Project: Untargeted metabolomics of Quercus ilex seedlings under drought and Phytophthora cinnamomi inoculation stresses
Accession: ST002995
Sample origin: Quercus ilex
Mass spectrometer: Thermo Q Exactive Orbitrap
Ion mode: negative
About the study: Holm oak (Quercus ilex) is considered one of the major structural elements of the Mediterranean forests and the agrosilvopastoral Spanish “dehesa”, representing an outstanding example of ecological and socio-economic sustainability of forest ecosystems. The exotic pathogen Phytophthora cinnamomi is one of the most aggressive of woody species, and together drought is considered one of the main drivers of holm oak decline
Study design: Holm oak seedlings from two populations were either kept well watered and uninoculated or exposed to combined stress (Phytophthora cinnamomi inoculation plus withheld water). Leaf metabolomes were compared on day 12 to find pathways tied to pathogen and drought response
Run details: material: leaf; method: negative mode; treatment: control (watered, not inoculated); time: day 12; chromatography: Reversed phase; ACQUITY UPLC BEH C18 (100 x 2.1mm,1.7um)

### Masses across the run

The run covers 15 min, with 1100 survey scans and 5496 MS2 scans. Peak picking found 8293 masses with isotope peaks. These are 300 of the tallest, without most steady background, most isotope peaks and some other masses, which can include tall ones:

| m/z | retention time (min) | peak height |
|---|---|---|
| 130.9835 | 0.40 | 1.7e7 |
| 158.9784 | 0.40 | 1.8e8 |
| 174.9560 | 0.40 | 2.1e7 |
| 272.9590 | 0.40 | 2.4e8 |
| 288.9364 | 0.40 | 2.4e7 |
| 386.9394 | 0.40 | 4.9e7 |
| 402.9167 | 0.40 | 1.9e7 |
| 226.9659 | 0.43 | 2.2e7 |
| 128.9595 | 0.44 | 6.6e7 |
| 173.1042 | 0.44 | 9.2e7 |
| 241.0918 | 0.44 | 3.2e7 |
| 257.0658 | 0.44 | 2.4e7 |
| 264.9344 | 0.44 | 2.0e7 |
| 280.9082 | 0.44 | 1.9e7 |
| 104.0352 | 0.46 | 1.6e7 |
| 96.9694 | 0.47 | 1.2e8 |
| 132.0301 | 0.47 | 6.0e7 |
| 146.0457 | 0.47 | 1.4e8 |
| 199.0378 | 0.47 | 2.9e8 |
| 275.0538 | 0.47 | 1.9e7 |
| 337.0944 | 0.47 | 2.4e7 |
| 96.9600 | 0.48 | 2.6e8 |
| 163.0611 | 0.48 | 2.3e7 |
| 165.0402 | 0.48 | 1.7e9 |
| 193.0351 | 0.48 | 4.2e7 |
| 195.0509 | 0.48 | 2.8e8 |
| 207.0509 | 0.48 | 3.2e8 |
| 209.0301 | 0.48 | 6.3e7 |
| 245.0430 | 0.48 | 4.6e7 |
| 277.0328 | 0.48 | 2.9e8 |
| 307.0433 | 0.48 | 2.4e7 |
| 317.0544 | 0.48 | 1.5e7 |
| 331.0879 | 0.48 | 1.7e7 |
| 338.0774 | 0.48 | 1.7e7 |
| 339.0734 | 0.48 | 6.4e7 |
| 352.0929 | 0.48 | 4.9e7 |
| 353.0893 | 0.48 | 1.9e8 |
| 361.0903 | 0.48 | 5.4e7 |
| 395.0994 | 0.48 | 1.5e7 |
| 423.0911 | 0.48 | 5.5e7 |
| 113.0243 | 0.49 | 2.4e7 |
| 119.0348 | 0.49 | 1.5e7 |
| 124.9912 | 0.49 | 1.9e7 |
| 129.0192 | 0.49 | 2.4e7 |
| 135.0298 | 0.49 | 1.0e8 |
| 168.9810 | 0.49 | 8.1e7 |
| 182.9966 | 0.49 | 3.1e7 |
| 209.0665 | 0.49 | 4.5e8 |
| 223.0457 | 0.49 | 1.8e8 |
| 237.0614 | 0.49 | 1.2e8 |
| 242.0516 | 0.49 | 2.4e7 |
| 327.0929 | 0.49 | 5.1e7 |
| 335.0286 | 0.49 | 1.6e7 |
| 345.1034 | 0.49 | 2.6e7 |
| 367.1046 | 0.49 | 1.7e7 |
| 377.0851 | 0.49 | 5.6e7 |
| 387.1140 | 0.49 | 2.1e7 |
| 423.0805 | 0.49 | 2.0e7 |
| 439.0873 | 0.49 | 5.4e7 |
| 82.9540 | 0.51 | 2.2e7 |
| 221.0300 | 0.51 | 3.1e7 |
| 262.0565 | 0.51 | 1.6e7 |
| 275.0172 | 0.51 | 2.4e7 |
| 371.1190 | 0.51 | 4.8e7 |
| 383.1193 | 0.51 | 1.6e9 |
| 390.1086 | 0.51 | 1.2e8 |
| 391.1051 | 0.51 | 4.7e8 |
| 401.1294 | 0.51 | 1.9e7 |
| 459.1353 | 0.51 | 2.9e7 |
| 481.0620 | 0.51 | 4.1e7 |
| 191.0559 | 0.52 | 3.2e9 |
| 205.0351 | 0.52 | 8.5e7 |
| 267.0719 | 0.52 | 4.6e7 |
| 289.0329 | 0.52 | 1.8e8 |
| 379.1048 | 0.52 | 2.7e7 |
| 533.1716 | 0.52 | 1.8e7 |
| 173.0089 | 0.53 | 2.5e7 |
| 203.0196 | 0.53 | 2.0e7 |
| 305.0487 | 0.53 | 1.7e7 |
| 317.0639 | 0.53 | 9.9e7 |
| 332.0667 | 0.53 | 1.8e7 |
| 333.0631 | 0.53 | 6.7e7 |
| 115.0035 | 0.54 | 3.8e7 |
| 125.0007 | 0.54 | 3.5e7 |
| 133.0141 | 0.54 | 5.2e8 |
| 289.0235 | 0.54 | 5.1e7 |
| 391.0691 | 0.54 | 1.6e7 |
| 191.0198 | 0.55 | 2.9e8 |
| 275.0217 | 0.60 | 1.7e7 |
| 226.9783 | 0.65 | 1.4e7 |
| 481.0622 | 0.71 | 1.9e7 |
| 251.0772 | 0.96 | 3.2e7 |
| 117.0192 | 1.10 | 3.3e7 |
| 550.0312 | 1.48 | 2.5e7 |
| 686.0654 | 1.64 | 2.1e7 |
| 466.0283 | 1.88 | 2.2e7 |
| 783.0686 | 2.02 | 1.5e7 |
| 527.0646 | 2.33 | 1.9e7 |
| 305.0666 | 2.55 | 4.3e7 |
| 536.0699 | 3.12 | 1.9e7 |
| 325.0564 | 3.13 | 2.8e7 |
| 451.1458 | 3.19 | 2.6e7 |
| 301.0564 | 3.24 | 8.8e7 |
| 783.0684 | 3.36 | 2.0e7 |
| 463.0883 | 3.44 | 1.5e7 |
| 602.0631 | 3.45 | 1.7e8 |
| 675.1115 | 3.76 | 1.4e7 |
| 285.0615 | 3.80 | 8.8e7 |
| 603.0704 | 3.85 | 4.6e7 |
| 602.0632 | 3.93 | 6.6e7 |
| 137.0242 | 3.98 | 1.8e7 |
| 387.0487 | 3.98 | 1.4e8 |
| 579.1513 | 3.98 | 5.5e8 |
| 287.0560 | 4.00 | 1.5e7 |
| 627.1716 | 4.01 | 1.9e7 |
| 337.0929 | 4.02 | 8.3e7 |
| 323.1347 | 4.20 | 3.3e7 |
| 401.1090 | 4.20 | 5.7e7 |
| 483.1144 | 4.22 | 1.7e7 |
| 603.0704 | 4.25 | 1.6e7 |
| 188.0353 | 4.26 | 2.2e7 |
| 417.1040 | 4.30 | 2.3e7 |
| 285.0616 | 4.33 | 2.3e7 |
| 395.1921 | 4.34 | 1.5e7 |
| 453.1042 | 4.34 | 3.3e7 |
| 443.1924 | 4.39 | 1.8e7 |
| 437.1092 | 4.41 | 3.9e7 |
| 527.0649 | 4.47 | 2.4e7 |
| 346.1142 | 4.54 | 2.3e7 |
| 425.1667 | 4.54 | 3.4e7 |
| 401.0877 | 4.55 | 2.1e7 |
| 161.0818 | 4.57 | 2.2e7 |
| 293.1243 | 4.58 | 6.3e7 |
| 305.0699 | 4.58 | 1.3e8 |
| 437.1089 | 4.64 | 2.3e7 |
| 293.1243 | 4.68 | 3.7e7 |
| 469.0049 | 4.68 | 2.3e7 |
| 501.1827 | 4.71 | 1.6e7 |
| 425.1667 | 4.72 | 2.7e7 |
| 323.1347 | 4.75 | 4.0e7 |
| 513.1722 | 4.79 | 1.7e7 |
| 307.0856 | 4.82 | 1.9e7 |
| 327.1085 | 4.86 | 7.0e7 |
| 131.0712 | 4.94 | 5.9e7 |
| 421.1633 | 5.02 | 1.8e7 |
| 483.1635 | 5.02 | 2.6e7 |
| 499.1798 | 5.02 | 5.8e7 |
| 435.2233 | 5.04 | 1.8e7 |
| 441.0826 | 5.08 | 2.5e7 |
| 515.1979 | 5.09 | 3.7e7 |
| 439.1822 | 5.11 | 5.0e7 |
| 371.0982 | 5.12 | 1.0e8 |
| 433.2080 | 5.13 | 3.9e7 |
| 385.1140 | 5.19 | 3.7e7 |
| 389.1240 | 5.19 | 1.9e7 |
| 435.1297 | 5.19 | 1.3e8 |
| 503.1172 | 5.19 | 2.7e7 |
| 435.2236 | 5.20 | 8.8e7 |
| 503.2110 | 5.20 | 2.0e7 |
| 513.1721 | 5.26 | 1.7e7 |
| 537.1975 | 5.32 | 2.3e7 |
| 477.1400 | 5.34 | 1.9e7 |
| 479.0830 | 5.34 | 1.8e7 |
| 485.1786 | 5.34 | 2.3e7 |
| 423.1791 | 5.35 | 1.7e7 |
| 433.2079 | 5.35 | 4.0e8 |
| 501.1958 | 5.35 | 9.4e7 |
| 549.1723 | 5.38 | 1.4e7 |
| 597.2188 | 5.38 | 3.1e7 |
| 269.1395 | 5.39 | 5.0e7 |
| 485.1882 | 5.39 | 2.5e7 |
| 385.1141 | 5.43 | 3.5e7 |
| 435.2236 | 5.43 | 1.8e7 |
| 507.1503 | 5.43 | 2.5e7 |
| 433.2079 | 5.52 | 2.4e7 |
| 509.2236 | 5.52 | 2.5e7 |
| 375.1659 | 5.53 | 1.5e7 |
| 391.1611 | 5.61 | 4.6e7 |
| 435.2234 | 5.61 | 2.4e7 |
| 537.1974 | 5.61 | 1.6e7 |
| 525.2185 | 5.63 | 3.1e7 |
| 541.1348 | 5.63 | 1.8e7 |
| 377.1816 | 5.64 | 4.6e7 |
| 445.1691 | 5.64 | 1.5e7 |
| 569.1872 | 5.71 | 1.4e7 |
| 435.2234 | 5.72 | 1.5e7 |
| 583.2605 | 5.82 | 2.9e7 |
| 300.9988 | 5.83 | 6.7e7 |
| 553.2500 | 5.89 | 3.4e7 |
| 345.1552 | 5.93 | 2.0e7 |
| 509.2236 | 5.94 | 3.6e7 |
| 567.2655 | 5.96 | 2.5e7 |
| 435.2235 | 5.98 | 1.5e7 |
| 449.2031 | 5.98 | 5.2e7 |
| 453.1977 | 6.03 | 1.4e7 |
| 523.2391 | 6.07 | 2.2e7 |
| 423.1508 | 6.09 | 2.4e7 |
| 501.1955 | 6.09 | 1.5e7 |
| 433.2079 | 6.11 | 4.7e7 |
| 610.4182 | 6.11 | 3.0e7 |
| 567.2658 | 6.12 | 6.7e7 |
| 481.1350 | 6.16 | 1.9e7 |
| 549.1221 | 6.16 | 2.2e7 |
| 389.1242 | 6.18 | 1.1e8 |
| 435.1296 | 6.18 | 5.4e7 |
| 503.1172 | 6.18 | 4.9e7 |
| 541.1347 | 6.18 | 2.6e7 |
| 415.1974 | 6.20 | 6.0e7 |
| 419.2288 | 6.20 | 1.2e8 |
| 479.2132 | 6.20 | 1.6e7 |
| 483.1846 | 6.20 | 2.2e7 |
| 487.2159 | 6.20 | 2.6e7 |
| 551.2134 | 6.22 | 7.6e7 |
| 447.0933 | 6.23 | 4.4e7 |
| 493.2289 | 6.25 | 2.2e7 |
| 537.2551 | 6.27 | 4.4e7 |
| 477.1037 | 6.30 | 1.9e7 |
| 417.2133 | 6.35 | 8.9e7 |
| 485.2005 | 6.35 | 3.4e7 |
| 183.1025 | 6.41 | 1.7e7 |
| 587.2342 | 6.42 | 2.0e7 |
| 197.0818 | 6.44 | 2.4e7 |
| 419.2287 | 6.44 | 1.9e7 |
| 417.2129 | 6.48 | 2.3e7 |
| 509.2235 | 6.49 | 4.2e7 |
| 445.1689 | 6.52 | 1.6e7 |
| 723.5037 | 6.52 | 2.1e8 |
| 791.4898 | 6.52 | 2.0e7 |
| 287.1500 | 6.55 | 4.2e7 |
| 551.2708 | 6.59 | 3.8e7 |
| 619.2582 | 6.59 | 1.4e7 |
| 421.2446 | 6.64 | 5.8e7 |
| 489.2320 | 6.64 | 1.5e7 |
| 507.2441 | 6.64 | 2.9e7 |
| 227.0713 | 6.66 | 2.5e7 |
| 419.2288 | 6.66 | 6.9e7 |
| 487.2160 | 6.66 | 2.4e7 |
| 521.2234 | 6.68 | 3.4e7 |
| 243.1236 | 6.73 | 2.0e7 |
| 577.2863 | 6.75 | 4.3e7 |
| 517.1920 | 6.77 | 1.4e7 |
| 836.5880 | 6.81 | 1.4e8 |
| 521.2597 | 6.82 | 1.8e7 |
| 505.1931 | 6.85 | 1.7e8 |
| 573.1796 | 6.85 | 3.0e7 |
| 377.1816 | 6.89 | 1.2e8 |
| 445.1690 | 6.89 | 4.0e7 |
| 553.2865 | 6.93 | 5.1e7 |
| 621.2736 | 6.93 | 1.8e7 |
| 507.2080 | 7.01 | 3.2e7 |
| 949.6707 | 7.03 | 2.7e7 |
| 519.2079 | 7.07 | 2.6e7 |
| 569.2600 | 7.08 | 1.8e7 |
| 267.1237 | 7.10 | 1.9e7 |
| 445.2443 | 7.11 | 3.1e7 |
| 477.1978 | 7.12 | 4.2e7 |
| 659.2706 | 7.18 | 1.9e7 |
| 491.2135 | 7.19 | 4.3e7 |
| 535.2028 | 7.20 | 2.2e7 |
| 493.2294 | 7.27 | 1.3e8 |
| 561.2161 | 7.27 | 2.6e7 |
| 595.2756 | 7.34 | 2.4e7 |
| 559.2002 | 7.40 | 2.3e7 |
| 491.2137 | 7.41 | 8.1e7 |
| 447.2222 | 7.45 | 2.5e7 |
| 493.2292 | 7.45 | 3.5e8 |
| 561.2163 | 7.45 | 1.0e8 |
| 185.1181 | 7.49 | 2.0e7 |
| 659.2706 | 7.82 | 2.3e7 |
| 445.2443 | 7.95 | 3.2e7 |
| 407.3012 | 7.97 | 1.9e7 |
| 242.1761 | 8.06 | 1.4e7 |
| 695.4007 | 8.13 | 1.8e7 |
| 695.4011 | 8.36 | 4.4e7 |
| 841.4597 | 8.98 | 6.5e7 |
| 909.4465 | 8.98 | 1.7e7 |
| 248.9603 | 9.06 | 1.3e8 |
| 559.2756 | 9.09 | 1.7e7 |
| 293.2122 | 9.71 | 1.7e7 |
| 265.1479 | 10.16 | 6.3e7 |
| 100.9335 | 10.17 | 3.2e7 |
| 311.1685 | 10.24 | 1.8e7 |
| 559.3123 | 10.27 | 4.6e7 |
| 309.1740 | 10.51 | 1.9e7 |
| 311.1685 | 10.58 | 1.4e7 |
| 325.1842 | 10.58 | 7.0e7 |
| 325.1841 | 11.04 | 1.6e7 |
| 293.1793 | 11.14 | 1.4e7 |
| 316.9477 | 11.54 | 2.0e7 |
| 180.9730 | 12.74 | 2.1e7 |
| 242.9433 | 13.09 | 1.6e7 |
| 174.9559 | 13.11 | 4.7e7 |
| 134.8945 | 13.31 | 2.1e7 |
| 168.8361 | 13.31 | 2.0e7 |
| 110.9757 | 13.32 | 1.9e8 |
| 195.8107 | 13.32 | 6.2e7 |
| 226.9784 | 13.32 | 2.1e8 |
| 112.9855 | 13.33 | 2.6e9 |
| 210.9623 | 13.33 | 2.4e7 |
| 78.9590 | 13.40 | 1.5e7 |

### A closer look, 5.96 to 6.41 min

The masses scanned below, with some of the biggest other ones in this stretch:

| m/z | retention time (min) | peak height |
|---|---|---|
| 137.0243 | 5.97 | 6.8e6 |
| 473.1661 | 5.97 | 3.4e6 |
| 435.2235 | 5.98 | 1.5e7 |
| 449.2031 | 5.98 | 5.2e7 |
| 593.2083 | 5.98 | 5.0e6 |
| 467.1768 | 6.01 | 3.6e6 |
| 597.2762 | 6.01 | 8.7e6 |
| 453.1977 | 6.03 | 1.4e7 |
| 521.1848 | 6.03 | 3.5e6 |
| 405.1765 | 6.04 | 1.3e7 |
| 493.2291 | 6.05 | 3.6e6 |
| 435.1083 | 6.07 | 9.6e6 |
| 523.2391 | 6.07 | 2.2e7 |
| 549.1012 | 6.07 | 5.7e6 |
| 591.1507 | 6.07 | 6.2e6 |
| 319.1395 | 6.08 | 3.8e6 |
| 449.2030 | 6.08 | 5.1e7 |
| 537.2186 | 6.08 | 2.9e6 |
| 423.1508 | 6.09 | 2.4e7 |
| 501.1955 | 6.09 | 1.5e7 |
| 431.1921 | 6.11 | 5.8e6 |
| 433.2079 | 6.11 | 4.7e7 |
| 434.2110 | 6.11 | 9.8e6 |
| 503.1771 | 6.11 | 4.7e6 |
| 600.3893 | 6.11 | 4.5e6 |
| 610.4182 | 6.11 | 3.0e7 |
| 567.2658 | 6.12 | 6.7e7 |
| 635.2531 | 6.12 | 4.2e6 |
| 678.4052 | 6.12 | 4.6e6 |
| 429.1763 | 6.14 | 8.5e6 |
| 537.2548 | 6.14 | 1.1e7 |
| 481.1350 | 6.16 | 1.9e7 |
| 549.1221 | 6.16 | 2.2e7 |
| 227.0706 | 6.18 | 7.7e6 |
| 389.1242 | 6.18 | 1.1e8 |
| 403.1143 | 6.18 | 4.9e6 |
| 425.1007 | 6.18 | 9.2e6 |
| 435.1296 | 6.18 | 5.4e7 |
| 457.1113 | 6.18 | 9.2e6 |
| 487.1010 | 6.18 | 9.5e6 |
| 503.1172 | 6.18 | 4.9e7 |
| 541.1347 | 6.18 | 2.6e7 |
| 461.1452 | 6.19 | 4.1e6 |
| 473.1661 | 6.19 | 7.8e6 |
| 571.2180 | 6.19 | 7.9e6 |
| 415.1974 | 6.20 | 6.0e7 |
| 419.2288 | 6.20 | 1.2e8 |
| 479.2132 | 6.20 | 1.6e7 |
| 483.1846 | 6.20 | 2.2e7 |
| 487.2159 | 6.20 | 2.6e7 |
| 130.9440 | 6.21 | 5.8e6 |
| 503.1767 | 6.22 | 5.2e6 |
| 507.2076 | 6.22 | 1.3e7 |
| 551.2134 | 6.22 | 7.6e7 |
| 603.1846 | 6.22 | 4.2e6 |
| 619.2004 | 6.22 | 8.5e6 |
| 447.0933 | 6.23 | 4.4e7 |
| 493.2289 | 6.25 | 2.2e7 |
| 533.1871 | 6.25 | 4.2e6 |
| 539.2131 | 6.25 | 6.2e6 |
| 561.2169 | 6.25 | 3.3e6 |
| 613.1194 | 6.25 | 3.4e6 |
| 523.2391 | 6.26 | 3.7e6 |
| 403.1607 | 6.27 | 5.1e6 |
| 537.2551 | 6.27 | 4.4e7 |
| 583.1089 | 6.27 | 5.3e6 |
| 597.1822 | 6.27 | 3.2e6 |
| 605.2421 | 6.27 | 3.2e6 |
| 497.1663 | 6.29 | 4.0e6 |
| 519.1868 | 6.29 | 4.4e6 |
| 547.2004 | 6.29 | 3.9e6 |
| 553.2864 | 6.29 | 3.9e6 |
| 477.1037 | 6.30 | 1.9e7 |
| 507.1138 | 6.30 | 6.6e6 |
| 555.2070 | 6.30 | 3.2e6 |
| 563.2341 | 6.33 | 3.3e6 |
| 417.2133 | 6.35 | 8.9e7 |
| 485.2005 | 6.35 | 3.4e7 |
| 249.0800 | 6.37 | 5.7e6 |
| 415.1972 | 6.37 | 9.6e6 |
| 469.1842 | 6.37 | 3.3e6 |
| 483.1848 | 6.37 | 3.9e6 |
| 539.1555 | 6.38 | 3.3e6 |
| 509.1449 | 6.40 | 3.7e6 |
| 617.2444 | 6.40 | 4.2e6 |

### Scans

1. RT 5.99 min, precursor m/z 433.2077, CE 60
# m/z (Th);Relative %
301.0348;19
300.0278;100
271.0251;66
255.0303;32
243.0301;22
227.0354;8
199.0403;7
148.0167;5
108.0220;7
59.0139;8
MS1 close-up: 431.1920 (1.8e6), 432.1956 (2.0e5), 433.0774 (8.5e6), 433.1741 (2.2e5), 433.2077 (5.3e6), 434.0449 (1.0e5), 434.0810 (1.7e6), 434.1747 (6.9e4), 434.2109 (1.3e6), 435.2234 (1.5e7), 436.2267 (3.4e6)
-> Composition C20H33O10-; not identified further. A better scan would help confirm this. Some main peaks are unassigned, so the spectrum may be mixed. The spectrum may be mixed.

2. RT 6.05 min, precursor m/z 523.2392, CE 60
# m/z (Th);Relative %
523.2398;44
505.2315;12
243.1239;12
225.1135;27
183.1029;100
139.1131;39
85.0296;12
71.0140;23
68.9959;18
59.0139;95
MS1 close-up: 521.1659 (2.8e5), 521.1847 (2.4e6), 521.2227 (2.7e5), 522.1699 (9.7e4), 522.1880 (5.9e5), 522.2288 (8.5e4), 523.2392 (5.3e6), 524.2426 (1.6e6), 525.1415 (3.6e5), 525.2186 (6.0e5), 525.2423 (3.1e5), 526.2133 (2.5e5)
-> Composition C23H39O13-; not identified further.
Assigned peaks:
523.2398: precursor
243.1239: C12H19O5-
225.1135: C12H17O4-
183.1029: C10H15O3-
139.1131: C9H15O-
85.0296: C4H5O2-
71.0140: C3H3O2-
59.0139: C2H3O2-

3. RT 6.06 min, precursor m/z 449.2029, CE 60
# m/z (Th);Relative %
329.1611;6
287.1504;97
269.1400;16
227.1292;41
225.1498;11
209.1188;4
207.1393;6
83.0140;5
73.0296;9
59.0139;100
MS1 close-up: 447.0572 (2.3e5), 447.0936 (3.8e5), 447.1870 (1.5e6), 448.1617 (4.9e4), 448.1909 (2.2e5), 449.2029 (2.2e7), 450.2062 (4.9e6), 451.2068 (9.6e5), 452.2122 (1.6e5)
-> Likely formula C20H34O11 ([M-H]-, ion C20H33O11-).
Assigned peaks:
329.1611: C16H25O7-
287.1504: C14H23O6-
269.1400: C14H21O5-
227.1292: C12H19O4-
225.1498: C13H21O3-
209.1188: C12H17O3-
207.1393: C13H19O2-
83.0140: C4H3O2-
73.0296: C3H5O2-
59.0139: C2H3O2-

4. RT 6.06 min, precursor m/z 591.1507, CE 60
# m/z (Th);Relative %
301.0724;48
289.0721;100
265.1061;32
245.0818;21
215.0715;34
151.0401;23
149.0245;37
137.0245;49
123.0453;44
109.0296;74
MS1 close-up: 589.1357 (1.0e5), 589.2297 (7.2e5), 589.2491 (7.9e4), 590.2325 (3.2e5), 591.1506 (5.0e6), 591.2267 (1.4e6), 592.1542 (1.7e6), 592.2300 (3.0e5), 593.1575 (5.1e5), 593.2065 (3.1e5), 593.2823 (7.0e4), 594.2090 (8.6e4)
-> Composition C31H27O12-; not identified further. Class: Flavonoids.
Assigned peaks:
301.0724: C16H13O6-
289.0721: C15H13O6-
245.0818: C14H13O4-
215.0715: C13H11O3-
151.0401: C8H7O3-
149.0245: C8H5O3-
137.0245: C7H5O3-
123.0453: C7H7O2-
109.0296: C6H5O2-

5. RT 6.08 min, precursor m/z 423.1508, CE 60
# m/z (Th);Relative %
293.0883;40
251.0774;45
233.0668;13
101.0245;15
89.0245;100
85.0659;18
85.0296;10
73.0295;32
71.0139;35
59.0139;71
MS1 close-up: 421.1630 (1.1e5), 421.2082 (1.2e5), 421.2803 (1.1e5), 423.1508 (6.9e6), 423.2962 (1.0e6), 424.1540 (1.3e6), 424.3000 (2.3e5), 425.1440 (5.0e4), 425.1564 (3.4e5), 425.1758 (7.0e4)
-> Composition C17H27O12-; not identified further.
Assigned peaks:
293.0883: C11H17O9-
251.0774: C9H15O8-
233.0668: C9H13O7-
101.0245: C4H5O3-
89.0245: C3H5O3-
85.0659: C5H9O-
85.0296: C4H5O2-
73.0295: C3H5O2-
71.0139: C3H3O2-
59.0139: C2H3O2-

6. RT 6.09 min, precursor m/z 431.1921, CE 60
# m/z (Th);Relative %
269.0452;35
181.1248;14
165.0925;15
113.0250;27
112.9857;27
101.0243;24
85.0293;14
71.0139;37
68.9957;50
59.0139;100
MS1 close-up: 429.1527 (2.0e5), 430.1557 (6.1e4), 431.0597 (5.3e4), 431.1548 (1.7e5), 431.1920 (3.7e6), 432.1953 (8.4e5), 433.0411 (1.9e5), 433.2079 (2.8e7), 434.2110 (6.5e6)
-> Composition C20H31O10-; not identified further.
Assigned peaks:
165.0925: C10H13O2-
113.0250: C5H5O3-
101.0243: C4H5O3-
85.0293: C4H5O2-
71.0139: C3H3O2-
59.0139: C2H3O2-

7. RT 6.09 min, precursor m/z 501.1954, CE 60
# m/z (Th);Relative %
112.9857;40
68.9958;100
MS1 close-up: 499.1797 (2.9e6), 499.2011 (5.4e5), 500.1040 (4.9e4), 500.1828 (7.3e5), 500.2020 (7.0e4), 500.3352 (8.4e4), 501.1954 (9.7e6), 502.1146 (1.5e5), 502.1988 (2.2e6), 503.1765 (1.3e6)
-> Likely formula C20H34O10 ([M-H+HCOONa]-, ion C21H34NaO12-). Another ion of the same compound would help confirm this.
Assigned peaks:
112.9857: C2H2NaO4-
68.9958: CH2NaO2-

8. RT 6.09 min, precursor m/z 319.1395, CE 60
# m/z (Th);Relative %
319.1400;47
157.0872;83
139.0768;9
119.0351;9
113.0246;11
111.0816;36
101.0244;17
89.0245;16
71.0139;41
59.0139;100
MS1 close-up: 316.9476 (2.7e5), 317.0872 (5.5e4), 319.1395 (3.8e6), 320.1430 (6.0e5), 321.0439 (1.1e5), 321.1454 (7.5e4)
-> Likely formula C14H24O8 ([M-H]-, ion C14H23O8-).
Assigned peaks:
319.1400: precursor
157.0872: C8H13O3-
139.0768: C8H11O2-
119.0351: C4H7O4-
113.0246: C5H5O3-
111.0816: C7H11O-
101.0244: C4H5O3-
89.0245: C3H5O3-
71.0139: C3H3O2-
59.0139: C2H3O2-
Possible structures for C14H24O8 [M-H]- (probability):
9% O=C(O)C(OC1OC(CO)C(O)C(O)C1O)C1CCCCC1 (in silico)
3% C=CCCCCC(OC1OC(CO)C(O)C(O)C1O)C(=O)O (in silico)
88% none of these

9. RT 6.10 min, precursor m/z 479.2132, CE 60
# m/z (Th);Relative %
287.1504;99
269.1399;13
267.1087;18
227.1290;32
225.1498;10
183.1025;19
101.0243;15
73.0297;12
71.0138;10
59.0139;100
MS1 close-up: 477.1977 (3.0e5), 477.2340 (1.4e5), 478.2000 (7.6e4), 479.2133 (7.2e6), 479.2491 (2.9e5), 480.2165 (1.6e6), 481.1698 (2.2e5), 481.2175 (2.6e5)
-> Composition C21H35O12-; not identified further.
Assigned peaks:
287.1504: C14H23O6-
269.1399: C14H21O5-
267.1087: C10H19O8-
227.1290: C12H19O4-
225.1498: C13H21O3-
183.1025: C10H15O3-
101.0243: C4H5O3-
73.0297: C3H5O2-
71.0138: C3H3O2-
59.0139: C2H3O2-

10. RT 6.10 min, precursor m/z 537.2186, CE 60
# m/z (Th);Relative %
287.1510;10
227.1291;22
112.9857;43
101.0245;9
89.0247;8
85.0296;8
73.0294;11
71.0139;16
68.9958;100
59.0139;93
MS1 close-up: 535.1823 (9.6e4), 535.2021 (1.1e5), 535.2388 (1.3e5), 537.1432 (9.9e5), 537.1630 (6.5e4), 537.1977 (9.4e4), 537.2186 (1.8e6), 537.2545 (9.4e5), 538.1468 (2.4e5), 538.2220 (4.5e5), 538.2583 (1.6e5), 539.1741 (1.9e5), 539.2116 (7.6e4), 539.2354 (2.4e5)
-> Tentative composition C23H37O14-. The spectrum may be mixed.
Assigned peaks:
287.1510: C14H23O6-
227.1291: C12H19O4-
101.0245: C4H5O3-
89.0247: C3H5O3-
85.0296: C4H5O2-
73.0294: C3H5O2-
71.0139: C3H3O2-
59.0139: C2H3O2-

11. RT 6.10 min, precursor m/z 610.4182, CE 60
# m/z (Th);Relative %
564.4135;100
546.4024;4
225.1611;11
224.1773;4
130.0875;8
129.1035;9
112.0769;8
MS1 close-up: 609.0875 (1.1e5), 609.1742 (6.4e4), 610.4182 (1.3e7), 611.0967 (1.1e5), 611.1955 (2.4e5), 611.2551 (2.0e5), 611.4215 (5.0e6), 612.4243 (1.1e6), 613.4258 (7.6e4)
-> Tentative composition C31H56N5O7-.
Assigned peaks:
564.4135: C30H54N5O5- (CH2O2 lost)
546.4024: C30H52N5O4- (CH2O2 + H2O lost)
225.1611: C12H21N2O2-
224.1773: C12H22N3O-
130.0875: C6H12NO2-
129.1035: C6H13N2O-
112.0769: C6H10NO-

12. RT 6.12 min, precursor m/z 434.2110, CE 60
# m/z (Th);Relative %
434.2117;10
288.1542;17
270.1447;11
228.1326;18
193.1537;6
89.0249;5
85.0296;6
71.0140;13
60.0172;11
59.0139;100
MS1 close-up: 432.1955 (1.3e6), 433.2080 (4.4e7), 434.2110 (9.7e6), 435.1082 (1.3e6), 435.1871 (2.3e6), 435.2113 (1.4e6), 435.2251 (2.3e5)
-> Likely formula C20H34O10 ([M-H]-, ion C20H33O10-). What was isolated is the M+1 isotope of that ion.

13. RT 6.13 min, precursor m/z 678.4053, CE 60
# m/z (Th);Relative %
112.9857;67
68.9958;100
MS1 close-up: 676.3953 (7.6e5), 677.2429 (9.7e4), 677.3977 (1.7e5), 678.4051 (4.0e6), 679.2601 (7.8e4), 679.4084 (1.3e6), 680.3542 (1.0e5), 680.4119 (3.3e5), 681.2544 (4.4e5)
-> Appears at about the same time as scan 11, and together they fit one molecule, C30H55N5O5, as [M+HCOO]- there and [M+HCOO+HCOONa]- here. The ion is then C32H57N5NaO9-.
Assigned peaks:
112.9857: C2H2NaO4-
68.9958: CH2NaO2-

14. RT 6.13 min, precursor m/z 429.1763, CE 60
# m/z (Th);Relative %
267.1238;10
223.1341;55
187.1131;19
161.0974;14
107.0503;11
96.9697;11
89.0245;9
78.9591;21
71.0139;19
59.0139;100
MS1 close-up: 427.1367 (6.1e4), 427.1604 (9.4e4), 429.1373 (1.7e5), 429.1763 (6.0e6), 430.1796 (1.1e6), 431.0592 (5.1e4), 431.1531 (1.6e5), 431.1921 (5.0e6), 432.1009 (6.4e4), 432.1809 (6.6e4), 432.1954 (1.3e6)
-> Likely formula C20H30O10 ([M-H]-, ion C20H29O10-).
Assigned peaks:
267.1238: C14H19O5-
223.1341: C13H19O3-
187.1131: C13H15O-
161.0974: C11H13O-
107.0503: C7H7O-
89.0245: C3H5O3-
71.0139: C3H3O2-
59.0139: C2H3O2-

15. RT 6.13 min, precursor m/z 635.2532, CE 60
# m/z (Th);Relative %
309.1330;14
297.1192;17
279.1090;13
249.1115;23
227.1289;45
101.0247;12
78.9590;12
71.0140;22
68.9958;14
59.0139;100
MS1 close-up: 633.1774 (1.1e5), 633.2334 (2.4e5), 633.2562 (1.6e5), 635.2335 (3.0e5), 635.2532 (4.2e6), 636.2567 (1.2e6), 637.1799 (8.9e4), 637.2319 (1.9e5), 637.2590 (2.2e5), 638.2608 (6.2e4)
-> Small ions: 101.0247 C4H5O3-, 71.0140 C3H3O2-, 59.0139 C2H3O2-.

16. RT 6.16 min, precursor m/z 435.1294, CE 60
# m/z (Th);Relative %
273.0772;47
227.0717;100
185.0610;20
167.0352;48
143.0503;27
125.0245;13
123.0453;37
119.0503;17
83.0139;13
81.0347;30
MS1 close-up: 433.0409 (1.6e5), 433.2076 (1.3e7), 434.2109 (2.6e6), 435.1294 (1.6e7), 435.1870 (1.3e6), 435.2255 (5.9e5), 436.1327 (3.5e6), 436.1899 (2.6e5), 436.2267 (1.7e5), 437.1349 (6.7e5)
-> Composition C21H23O10-; not identified further. Class: Stilbenes.
Assigned peaks:
273.0772: C15H13O5-
227.0717: C14H11O3-
185.0610: C12H9O2-
167.0352: C8H7O4-
143.0503: C10H7O-
125.0245: C6H5O3-
123.0453: C7H7O2-
119.0503: C8H7O-
83.0139: C4H3O2-
81.0347: C5H5O-

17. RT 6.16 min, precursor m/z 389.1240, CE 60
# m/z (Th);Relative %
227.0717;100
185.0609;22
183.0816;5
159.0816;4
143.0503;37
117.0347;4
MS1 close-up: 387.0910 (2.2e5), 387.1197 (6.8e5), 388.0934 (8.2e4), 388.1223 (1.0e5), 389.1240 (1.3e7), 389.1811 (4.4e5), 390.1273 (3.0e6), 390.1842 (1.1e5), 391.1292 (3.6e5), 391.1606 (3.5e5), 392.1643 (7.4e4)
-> [M-H]- of Piceid (C20H22O8); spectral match. OCC1OC(Oc2cc(O)cc(C=Cc3ccc(O)cc3)c2)C(O)C(O)C1O No standard was run, so an isomer is possible. Belongs to Phenylpropanoids and polyketides / Stilbenes.
Assigned peaks:
227.0717: C14H11O3-
185.0609: C12H9O2-
183.0816: C13H11O-
159.0816: C11H11O-
143.0503: C10H7O-

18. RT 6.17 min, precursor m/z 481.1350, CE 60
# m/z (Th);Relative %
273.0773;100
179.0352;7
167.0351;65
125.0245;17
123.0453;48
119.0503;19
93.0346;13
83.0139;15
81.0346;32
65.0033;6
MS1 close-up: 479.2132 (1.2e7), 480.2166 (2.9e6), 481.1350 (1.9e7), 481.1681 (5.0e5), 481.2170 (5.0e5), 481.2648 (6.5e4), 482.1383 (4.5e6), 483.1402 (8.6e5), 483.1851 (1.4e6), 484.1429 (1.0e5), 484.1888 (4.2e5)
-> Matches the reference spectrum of Phloridzin. Formula C21H24O10, ion [M+HCOO]-, structure O=C(CCc1ccc(O)cc1)c1c(O)cc(O)cc1OC1OC(CO)C(O)C(O)C1O. Ambiguous: Trilobatin (O=C(CCc1ccc(O)cc1)c1c(O)cc(OC2OC(CO)C(O)C(O)C2O)cc1O) fits too.
Assigned peaks:
273.0773: C15H13O5-
179.0352: C9H7O4-
167.0351: C8H7O4-
125.0245: C6H5O3-
123.0453: C7H7O2-
119.0503: C8H7O-
93.0346: C6H5O-
83.0139: C4H3O2-
81.0346: C5H5O-
65.0033: C4HO-

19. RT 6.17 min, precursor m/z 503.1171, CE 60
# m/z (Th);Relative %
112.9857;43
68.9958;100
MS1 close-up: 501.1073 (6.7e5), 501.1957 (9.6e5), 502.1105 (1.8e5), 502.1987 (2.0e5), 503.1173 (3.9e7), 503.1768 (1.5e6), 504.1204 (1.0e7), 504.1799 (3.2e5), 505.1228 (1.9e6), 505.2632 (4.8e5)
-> Elutes with scan 17, and the two masses fit one molecule, C20H22O8, as [M-H]- there and [M+CF3COO]- here. Without that clue: Composition C22H24NaO12-; not identified further. Another ion of the same compound would help confirm this.
Assigned peaks:
112.9857: C2H2NaO4-
68.9958: CH2NaO2-

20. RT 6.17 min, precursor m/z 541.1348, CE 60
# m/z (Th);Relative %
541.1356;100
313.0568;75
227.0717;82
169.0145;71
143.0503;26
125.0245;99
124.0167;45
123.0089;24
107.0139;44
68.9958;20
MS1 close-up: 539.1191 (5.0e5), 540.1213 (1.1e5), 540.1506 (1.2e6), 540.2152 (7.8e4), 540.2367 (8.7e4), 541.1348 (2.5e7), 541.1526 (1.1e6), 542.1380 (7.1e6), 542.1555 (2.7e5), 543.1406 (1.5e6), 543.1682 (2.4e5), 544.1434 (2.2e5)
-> Composition C27H25O12-; not identified further. Class: Stilbenes.
Assigned peaks:
541.1356: precursor
313.0568: C13H13O9-
227.0717: C14H11O3-
169.0145: C7H5O5-
143.0503: C10H7O-
125.0245: C6H5O3-
124.0167: C6H4O3-•

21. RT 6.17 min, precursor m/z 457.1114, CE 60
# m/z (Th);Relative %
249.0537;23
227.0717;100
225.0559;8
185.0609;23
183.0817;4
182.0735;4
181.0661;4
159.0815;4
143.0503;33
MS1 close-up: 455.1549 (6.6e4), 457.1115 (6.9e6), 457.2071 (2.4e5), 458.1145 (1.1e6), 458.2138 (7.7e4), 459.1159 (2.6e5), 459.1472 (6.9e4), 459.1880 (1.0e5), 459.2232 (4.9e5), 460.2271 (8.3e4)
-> Appears at about the same time as scan 17, and together they fit one molecule, C20H22O8, as [M-H]- there and [M-H+HCOONa]- here. Piceid, OCC1OC(Oc2cc(O)cc(C=Cc3ccc(O)cc3)c2)C(O)C(O)C1O or a close isomer (C20H22O8, [M-H+HCOONa]-). Class: Stilbenes. Another ion of the same compound would help confirm this.
Assigned peaks:
249.0537: C14H10NaO3-
227.0717: C14H11O3-
225.0559: C14H9O3-
185.0609: C12H9O2-
183.0817: C13H11O-
181.0661: C13H9O-
159.0815: C11H11O-
143.0503: C10H7O-

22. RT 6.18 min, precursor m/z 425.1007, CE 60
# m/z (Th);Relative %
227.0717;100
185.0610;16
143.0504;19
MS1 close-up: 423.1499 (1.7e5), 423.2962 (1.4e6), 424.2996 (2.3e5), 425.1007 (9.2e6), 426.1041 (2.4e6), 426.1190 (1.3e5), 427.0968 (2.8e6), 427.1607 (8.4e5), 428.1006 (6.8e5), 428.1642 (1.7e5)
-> Elutes with scan 17, and together they fit one molecule, C20H22O8, as [M-H]- there and [M+Cl]- here. Likely Piceid, OCC1OC(Oc2cc(O)cc(C=Cc3ccc(O)cc3)c2)C(O)C(O)C1O or a close isomer (C20H22O8, [M+Cl]-). Class: Stilbenes.
Assigned peaks:
227.0717: C14H11O3-
185.0610: C12H9O2-
143.0504: C10H7O-

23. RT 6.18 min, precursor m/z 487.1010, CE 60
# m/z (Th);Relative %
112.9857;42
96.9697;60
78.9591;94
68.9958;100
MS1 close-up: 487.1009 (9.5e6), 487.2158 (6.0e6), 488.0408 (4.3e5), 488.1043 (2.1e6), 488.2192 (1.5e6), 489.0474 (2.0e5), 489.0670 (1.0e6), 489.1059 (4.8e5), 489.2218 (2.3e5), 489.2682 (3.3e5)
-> Likely inorganic or metal-containing ion.

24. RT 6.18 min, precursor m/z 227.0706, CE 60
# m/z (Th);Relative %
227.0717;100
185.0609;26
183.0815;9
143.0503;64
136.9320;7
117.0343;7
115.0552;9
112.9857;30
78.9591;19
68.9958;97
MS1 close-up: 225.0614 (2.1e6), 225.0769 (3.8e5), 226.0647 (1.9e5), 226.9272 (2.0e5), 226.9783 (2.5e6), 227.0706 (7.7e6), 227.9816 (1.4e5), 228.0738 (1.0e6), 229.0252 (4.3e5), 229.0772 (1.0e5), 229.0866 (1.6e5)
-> Composition C14H11O3-; not identified further.

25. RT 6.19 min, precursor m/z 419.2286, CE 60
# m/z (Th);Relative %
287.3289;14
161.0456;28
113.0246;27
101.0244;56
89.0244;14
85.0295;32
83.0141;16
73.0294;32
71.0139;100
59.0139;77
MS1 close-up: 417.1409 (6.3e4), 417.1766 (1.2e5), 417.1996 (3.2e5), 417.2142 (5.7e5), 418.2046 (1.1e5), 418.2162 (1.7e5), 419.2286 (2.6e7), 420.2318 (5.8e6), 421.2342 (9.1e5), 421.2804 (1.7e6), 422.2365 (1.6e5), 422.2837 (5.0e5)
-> Composition C20H35O9-; not identified further. Class: Fatty Acyls.
Assigned peaks:
161.0456: C6H9O5-
113.0246: C5H5O3-
101.0244: C4H5O3-
89.0244: C3H5O3-
85.0295: C4H5O2-
83.0141: C4H3O2-
73.0294: C3H5O2-
71.0139: C3H3O2-
59.0139: C2H3O2-

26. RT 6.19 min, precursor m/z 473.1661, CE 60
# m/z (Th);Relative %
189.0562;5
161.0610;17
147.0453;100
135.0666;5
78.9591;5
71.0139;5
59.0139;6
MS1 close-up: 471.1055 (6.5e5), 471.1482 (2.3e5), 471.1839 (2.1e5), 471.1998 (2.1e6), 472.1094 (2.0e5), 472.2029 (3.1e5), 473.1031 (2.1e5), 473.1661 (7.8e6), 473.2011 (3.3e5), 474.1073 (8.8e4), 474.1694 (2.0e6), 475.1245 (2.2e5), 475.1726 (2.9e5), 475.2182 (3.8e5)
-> Composition C21H29O12-; not identified further. Class: Fatty Acyls.
Assigned peaks:
189.0562: C11H9O3-
161.0610: C10H9O2-
147.0453: C9H7O2-
135.0666: C5H11O4-
71.0139: C3H3O2-
59.0139: C2H3O2-

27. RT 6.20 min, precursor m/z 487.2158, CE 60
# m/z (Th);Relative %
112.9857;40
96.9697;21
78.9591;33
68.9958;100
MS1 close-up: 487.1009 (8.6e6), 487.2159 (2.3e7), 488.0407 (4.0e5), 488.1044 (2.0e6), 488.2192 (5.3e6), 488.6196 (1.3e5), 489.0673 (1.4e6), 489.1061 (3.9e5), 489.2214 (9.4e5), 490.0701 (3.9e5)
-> Tentative composition C21H36NaO11-. Another ion of the same compound would help confirm this.
Assigned peaks:
112.9857: C2H2NaO4-
68.9958: CH2NaO2-

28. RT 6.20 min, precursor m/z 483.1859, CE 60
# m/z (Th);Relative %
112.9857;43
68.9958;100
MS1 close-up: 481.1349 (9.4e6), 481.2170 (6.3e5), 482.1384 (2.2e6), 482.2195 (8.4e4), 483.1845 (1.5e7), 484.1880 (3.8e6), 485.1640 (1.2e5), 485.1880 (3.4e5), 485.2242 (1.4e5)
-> Tentative composition C23H31O11-. May be an in-source fragment. Some main peaks are unassigned, so the spectrum may be mixed.

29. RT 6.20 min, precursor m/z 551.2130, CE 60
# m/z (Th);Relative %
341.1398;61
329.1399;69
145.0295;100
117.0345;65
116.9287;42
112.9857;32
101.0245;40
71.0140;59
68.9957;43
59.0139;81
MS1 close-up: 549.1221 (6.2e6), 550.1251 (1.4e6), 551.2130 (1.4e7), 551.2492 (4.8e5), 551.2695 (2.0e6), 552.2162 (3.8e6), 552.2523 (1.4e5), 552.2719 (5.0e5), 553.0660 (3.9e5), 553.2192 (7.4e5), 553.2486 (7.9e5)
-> Composition C27H35O12-; not identified further.
Assigned peaks:
341.1398: C20H21O5-
329.1399: C19H21O5-
145.0295: C9H5O2-
117.0345: C8H5O-
101.0245: C4H5O3-
71.0140: C3H3O2-
59.0139: C2H3O2-

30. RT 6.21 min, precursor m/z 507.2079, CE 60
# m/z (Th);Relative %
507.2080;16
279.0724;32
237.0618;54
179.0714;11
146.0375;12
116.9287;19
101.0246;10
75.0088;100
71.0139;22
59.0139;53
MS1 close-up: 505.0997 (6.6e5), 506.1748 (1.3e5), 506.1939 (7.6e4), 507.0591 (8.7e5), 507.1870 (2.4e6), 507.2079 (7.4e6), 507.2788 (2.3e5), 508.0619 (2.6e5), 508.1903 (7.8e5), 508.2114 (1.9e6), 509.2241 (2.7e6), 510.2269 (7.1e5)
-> Tentative composition C22H35O13-.
Assigned peaks:
507.2080: precursor
279.0724: C10H15O9-
237.0618: C8H13O8-
179.0714: C10H11O3-
146.0375: C9H6O2-•
101.0246: C4H5O3-
75.0088: C2H3O3-
71.0139: C3H3O2-
59.0139: C2H3O2-

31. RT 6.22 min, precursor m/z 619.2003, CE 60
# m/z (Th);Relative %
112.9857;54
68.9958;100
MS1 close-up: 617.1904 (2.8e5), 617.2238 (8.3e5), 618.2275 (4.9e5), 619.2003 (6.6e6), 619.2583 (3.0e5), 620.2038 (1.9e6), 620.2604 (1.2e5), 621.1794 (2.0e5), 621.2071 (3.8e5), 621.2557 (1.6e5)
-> Composition C28H36NaO14-; not identified further. Another ion of the same compound would help confirm this.
Assigned peaks:
112.9857: C2H2NaO4-
68.9958: CH2NaO2-

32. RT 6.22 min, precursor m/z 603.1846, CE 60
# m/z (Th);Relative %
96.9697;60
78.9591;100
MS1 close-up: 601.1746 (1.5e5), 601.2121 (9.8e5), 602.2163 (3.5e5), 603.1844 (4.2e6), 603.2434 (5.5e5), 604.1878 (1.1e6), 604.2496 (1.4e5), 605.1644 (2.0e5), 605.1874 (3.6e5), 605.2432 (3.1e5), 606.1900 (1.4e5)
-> C26H36O14P- fits the precursor's mass; [M-H]- of C26H37O14P. Structure not assigned.
Assigned peaks:
96.9697: H2O4P-
78.9591: O3P-

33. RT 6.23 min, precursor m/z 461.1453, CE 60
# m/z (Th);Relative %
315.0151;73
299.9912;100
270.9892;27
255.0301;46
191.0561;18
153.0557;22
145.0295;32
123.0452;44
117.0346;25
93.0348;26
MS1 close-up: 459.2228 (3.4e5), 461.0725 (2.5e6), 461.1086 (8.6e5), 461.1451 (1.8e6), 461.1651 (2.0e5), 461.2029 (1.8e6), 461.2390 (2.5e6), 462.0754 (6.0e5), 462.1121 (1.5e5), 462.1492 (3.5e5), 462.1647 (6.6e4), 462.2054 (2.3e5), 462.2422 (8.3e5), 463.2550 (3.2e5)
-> Tentative composition C23H25O10-. The spectrum may be mixed.
Assigned peaks:
191.0561: C7H11O6-
153.0557: C8H9O3-
145.0295: C9H5O2-
123.0452: C7H7O2-
117.0346: C8H5O-
93.0348: C6H5O-

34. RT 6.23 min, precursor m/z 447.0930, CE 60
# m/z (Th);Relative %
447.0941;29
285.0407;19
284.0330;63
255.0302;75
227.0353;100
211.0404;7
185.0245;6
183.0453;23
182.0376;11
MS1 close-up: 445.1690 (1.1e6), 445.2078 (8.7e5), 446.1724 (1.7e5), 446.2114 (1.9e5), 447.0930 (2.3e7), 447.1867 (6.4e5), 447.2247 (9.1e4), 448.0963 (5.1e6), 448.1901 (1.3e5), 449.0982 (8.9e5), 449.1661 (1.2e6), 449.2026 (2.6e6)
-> Neutral formula C21H20O11 ([M-H]-); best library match Kaempferol-3-O-glucoside, SMILES O=c1c(OC2OC(CO)C(O)C(O)C2O)c(-c2ccc(O)cc2)oc2cc(O)cc(O)c12. Isomers are not excluded.
Assigned peaks:
447.0941: precursor
285.0407: C15H9O6-
284.0330: C15H8O6-•
227.0353: C13H7O4-
211.0404: C13H7O3-
183.0453: C12H7O2-

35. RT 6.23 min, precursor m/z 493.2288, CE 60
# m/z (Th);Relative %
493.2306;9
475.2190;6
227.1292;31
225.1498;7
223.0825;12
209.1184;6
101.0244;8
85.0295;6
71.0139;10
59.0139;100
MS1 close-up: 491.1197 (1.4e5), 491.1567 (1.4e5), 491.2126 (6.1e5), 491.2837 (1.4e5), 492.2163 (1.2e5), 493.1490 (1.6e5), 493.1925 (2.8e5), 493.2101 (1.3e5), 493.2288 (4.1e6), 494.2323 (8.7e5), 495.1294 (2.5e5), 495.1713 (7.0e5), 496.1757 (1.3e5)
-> Composition C22H37O12-; not identified further.
Assigned peaks:
493.2306: precursor
475.2190: C22H35O11- (H2O lost)
227.1292: C12H19O4-
225.1498: C13H21O3-
223.0825: C8H15O7-
209.1184: C12H17O3-
101.0244: C4H5O3-
85.0295: C4H5O2-
71.0139: C3H3O2-
59.0139: C2H3O2-

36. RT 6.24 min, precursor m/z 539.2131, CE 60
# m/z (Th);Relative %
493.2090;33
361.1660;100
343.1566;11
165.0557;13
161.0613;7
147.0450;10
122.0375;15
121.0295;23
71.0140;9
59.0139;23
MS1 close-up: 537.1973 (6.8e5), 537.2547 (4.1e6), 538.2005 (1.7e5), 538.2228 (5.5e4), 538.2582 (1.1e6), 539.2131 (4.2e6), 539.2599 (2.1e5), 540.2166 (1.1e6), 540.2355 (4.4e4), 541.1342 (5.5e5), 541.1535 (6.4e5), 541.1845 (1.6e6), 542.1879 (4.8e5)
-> Composition C26H35O12-; not identified further.
Assigned peaks:
493.2090: C25H33O10- (CH2O2 lost)
361.1660: C20H25O6-
165.0557: C9H9O3-
161.0613: C10H9O2-
147.0450: C9H7O2-
122.0375: C7H6O2-•
121.0295: C7H5O2-
71.0140: C3H3O2-
59.0139: C2H3O2-

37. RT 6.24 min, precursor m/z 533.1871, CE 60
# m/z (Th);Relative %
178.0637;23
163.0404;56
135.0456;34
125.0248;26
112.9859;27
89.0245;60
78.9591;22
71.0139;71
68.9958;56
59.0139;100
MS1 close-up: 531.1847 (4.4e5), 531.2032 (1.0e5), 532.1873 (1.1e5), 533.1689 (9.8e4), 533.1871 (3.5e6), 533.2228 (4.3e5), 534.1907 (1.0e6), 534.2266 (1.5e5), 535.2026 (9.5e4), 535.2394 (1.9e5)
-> Tentative composition C23H33O14-. Another ion of the same compound would help confirm this.
Assigned peaks:
178.0637: C10H10O3-•
163.0404: C9H7O3-
135.0456: C8H7O2-
125.0248: C6H5O3-
89.0245: C3H5O3-
71.0139: C3H3O2-
59.0139: C2H3O2-

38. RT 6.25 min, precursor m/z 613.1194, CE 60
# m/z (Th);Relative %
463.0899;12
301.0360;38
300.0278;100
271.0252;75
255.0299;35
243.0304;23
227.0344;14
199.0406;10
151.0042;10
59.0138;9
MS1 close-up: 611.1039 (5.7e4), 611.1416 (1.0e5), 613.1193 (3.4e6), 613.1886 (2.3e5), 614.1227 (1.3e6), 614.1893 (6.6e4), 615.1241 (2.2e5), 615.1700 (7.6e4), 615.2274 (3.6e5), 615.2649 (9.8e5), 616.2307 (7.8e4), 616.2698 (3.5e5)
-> Likely formula C29H26O15 ([M-H]-, ion C29H25O15-). Class: Flavonoids.
Assigned peaks:
463.0899: C21H19O12-
301.0360: C15H9O7-
300.0278: C15H8O7-•
243.0304: C13H7O5-
227.0344: C13H7O4-
199.0406: C12H7O3-
59.0138: C2H3O2-
Possible structures for C29H26O15 [M-H]- (probability):
8% COc1cc(C(=O)OCC2OC(Oc3c(-c4ccc(O)c(O)c4)oc4cc(O)cc(O)c4c3=O)C(O)C(O)C2O)ccc1O (in silico)
3% COc1cc(C(=O)OC2C(Oc3c(-c4ccc(O)c(O)c4)oc4cc(O)cc(O)c4c3=O)OC(CO)C(O)C2O)ccc1O (in silico)
89% none of these

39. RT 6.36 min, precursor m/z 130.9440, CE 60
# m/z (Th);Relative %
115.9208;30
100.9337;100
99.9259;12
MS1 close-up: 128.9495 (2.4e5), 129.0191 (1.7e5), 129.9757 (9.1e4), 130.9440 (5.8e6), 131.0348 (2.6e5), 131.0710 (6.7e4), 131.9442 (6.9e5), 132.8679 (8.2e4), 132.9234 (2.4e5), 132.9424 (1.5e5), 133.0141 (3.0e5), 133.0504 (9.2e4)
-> Likely inorganic or metal-containing ion.

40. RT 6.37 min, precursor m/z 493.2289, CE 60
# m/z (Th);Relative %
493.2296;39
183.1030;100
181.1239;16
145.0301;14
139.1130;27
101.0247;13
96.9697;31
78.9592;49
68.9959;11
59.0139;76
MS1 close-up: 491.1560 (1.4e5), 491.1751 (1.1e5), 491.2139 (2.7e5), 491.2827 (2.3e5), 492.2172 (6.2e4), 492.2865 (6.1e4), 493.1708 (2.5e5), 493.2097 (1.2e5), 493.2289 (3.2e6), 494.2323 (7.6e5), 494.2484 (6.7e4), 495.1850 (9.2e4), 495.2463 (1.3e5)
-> Composition C22H37O12-; not identified further.
Assigned peaks:
493.2296: precursor
183.1030: C10H15O3-
181.1239: C11H17O2-
145.0301: C9H5O2-
139.1130: C9H15O-
101.0247: C4H5O3-
59.0139: C2H3O2-

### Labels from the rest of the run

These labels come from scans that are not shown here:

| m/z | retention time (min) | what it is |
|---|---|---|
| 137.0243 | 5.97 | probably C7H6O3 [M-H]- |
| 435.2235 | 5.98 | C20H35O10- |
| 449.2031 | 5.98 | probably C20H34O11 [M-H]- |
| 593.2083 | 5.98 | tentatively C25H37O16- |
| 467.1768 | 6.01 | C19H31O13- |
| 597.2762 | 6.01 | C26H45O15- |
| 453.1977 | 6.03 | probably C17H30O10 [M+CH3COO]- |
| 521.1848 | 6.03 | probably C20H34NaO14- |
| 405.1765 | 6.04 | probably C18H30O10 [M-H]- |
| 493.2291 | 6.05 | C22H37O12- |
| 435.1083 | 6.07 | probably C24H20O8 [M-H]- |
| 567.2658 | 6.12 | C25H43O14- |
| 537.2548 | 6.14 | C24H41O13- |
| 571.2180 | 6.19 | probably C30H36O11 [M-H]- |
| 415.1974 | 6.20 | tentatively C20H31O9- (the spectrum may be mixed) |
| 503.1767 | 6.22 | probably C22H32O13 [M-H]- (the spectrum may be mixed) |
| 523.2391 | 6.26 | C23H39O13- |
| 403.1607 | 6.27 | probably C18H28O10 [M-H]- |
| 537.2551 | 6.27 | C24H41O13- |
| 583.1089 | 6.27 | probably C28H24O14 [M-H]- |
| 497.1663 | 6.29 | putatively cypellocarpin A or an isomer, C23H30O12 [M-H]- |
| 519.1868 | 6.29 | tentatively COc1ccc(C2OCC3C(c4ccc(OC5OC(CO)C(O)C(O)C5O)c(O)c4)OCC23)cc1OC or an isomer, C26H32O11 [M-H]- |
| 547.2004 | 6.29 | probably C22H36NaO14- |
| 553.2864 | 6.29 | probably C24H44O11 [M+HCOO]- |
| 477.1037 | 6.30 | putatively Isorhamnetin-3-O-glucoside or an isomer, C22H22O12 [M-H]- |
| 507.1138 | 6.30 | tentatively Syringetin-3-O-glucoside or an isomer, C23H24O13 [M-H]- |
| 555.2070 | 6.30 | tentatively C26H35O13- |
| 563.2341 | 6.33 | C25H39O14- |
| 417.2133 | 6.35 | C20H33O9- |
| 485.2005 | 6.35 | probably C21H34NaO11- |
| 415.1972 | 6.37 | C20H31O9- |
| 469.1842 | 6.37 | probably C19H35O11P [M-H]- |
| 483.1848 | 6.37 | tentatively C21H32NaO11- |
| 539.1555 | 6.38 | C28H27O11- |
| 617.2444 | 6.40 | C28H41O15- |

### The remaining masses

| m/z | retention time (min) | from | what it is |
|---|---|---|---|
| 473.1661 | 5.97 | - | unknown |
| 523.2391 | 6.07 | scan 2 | C23H39O13- |
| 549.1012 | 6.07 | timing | probably [M+CF3COO]- of the molecule that gives 435.1083 (C24H20O8) |
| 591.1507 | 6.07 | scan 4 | C31H27O12- |
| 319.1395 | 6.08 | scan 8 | probably C14H24O8 [M-H]- |
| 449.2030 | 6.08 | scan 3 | probably C20H34O11 [M-H]- |
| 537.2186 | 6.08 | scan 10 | tentatively C23H37O14- (the spectrum may be mixed) |
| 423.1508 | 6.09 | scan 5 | C17H27O12- |
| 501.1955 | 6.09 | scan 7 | probably C20H34O10 [M-H+HCOONa]- |
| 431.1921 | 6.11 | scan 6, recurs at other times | C20H31O10- (perhaps background, or a peak's tail) |
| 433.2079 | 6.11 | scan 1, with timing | probably [M-H]- of the molecule that gives 501.1955 (C20H34O10) |
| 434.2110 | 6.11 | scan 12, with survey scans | probably an isotope peak of 433.2079 |
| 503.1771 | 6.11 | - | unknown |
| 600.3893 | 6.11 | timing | probably [M+Cl]- of the molecule that gives 610.4182 (tentatively C30H55N5O5) |
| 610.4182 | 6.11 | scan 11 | tentatively C31H56N5O7-, which with 600.3893 and 678.4052 fits [M+HCOO]- of C30H55N5O5 |
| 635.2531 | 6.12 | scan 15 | unknown |
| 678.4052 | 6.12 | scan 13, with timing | probably [M+HCOO+HCOONa]- of the molecule that gives 610.4182 (tentatively C30H55N5O5) |
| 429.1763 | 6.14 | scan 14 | probably C20H30O10 [M-H]- |
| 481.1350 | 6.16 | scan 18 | putatively Phloridzin or an isomer, C21H24O10 [M+HCOO]- |
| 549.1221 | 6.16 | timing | probably [M+HCOO+HCOONa]- of the molecule that gives 481.1350 (putatively Phloridzin or an isomer) |
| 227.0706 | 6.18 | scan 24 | probably C14H11O3- |
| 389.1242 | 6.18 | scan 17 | putatively Piceid or an isomer, C20H22O8 [M-H]- |
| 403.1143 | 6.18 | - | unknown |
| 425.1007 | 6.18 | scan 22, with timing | probably [M+Cl]- of the molecule that gives 389.1242 (putatively Piceid or an isomer) |
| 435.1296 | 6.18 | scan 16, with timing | probably [M+HCOO]- of the molecule that gives 389.1242 (putatively Piceid or an isomer) |
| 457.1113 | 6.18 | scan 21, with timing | probably [M-H+HCOONa]- of the molecule that gives 389.1242 (putatively Piceid or an isomer) |
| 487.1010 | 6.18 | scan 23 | probably an inorganic or metal-containing ion |
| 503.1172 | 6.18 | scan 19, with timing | probably C22H24NaO12-, though it may just be [M+CF3COO]- of the molecule that gives 389.1242 (putatively Piceid or an isomer) |
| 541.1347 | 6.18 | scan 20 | C27H25O12- |
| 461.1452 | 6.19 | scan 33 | tentatively C23H25O10- (the spectrum may be mixed) |
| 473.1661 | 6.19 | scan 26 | C21H29O12- |
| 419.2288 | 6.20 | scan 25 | C20H35O9- |
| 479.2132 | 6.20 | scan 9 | C21H35O12- |
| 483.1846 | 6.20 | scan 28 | tentatively C23H31O11- (the spectrum may be mixed) |
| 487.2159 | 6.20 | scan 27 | tentatively C21H36NaO11- |
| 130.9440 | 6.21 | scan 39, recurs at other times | probably an inorganic or metal-containing ion (perhaps background, or a peak's tail) |
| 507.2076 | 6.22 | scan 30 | tentatively C22H35O13- |
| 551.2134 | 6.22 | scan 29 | C27H35O12- |
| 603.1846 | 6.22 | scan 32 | probably C26H37O14P [M-H]- |
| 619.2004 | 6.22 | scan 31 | probably C28H36NaO14- |
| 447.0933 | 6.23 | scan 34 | putatively Kaempferol-3-O-glucoside or an isomer, C21H20O11 [M-H]- |
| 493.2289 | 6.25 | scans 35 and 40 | C22H37O12- |
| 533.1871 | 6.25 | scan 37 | tentatively C23H33O14- |
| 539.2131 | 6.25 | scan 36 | C26H35O12- |
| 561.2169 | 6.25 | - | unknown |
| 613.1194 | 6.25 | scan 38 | probably C29H26O15 [M-H]- |
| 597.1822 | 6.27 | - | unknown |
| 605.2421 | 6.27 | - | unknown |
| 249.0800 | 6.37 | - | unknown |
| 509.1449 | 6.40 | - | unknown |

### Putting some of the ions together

- At 6.07 min, 2 masses probably come from one molecule, C24H20O8: 435.1083 [M-H]- and 549.1012 [M+CF3COO]-.
- At 6.09 min, 2 masses probably come from one molecule, C20H34O10: 501.1955 [M-H+HCOONa]- and 433.2079 [M-H]-.
- At 6.11 min, 3 masses probably come from one molecule, C30H55N5O5: 610.4182 [M+HCOO]-, 600.3893 [M+Cl]- and 678.4052 [M+HCOO+HCOONa]-.
- At 6.16 min, 2 masses probably come from one molecule, putatively Phloridzin or an isomer (C21H24O10): 481.1350 [M+HCOO]- and 549.1221 [M+HCOO+HCOONa]-.
- At 6.18 min, 4 masses probably come from one molecule, putatively Piceid or an isomer (C20H22O8): 389.1242 [M-H]-, 435.1296 [M+HCOO]-, 425.1007 [M+Cl]- and 457.1113 [M-H+HCOONa]-.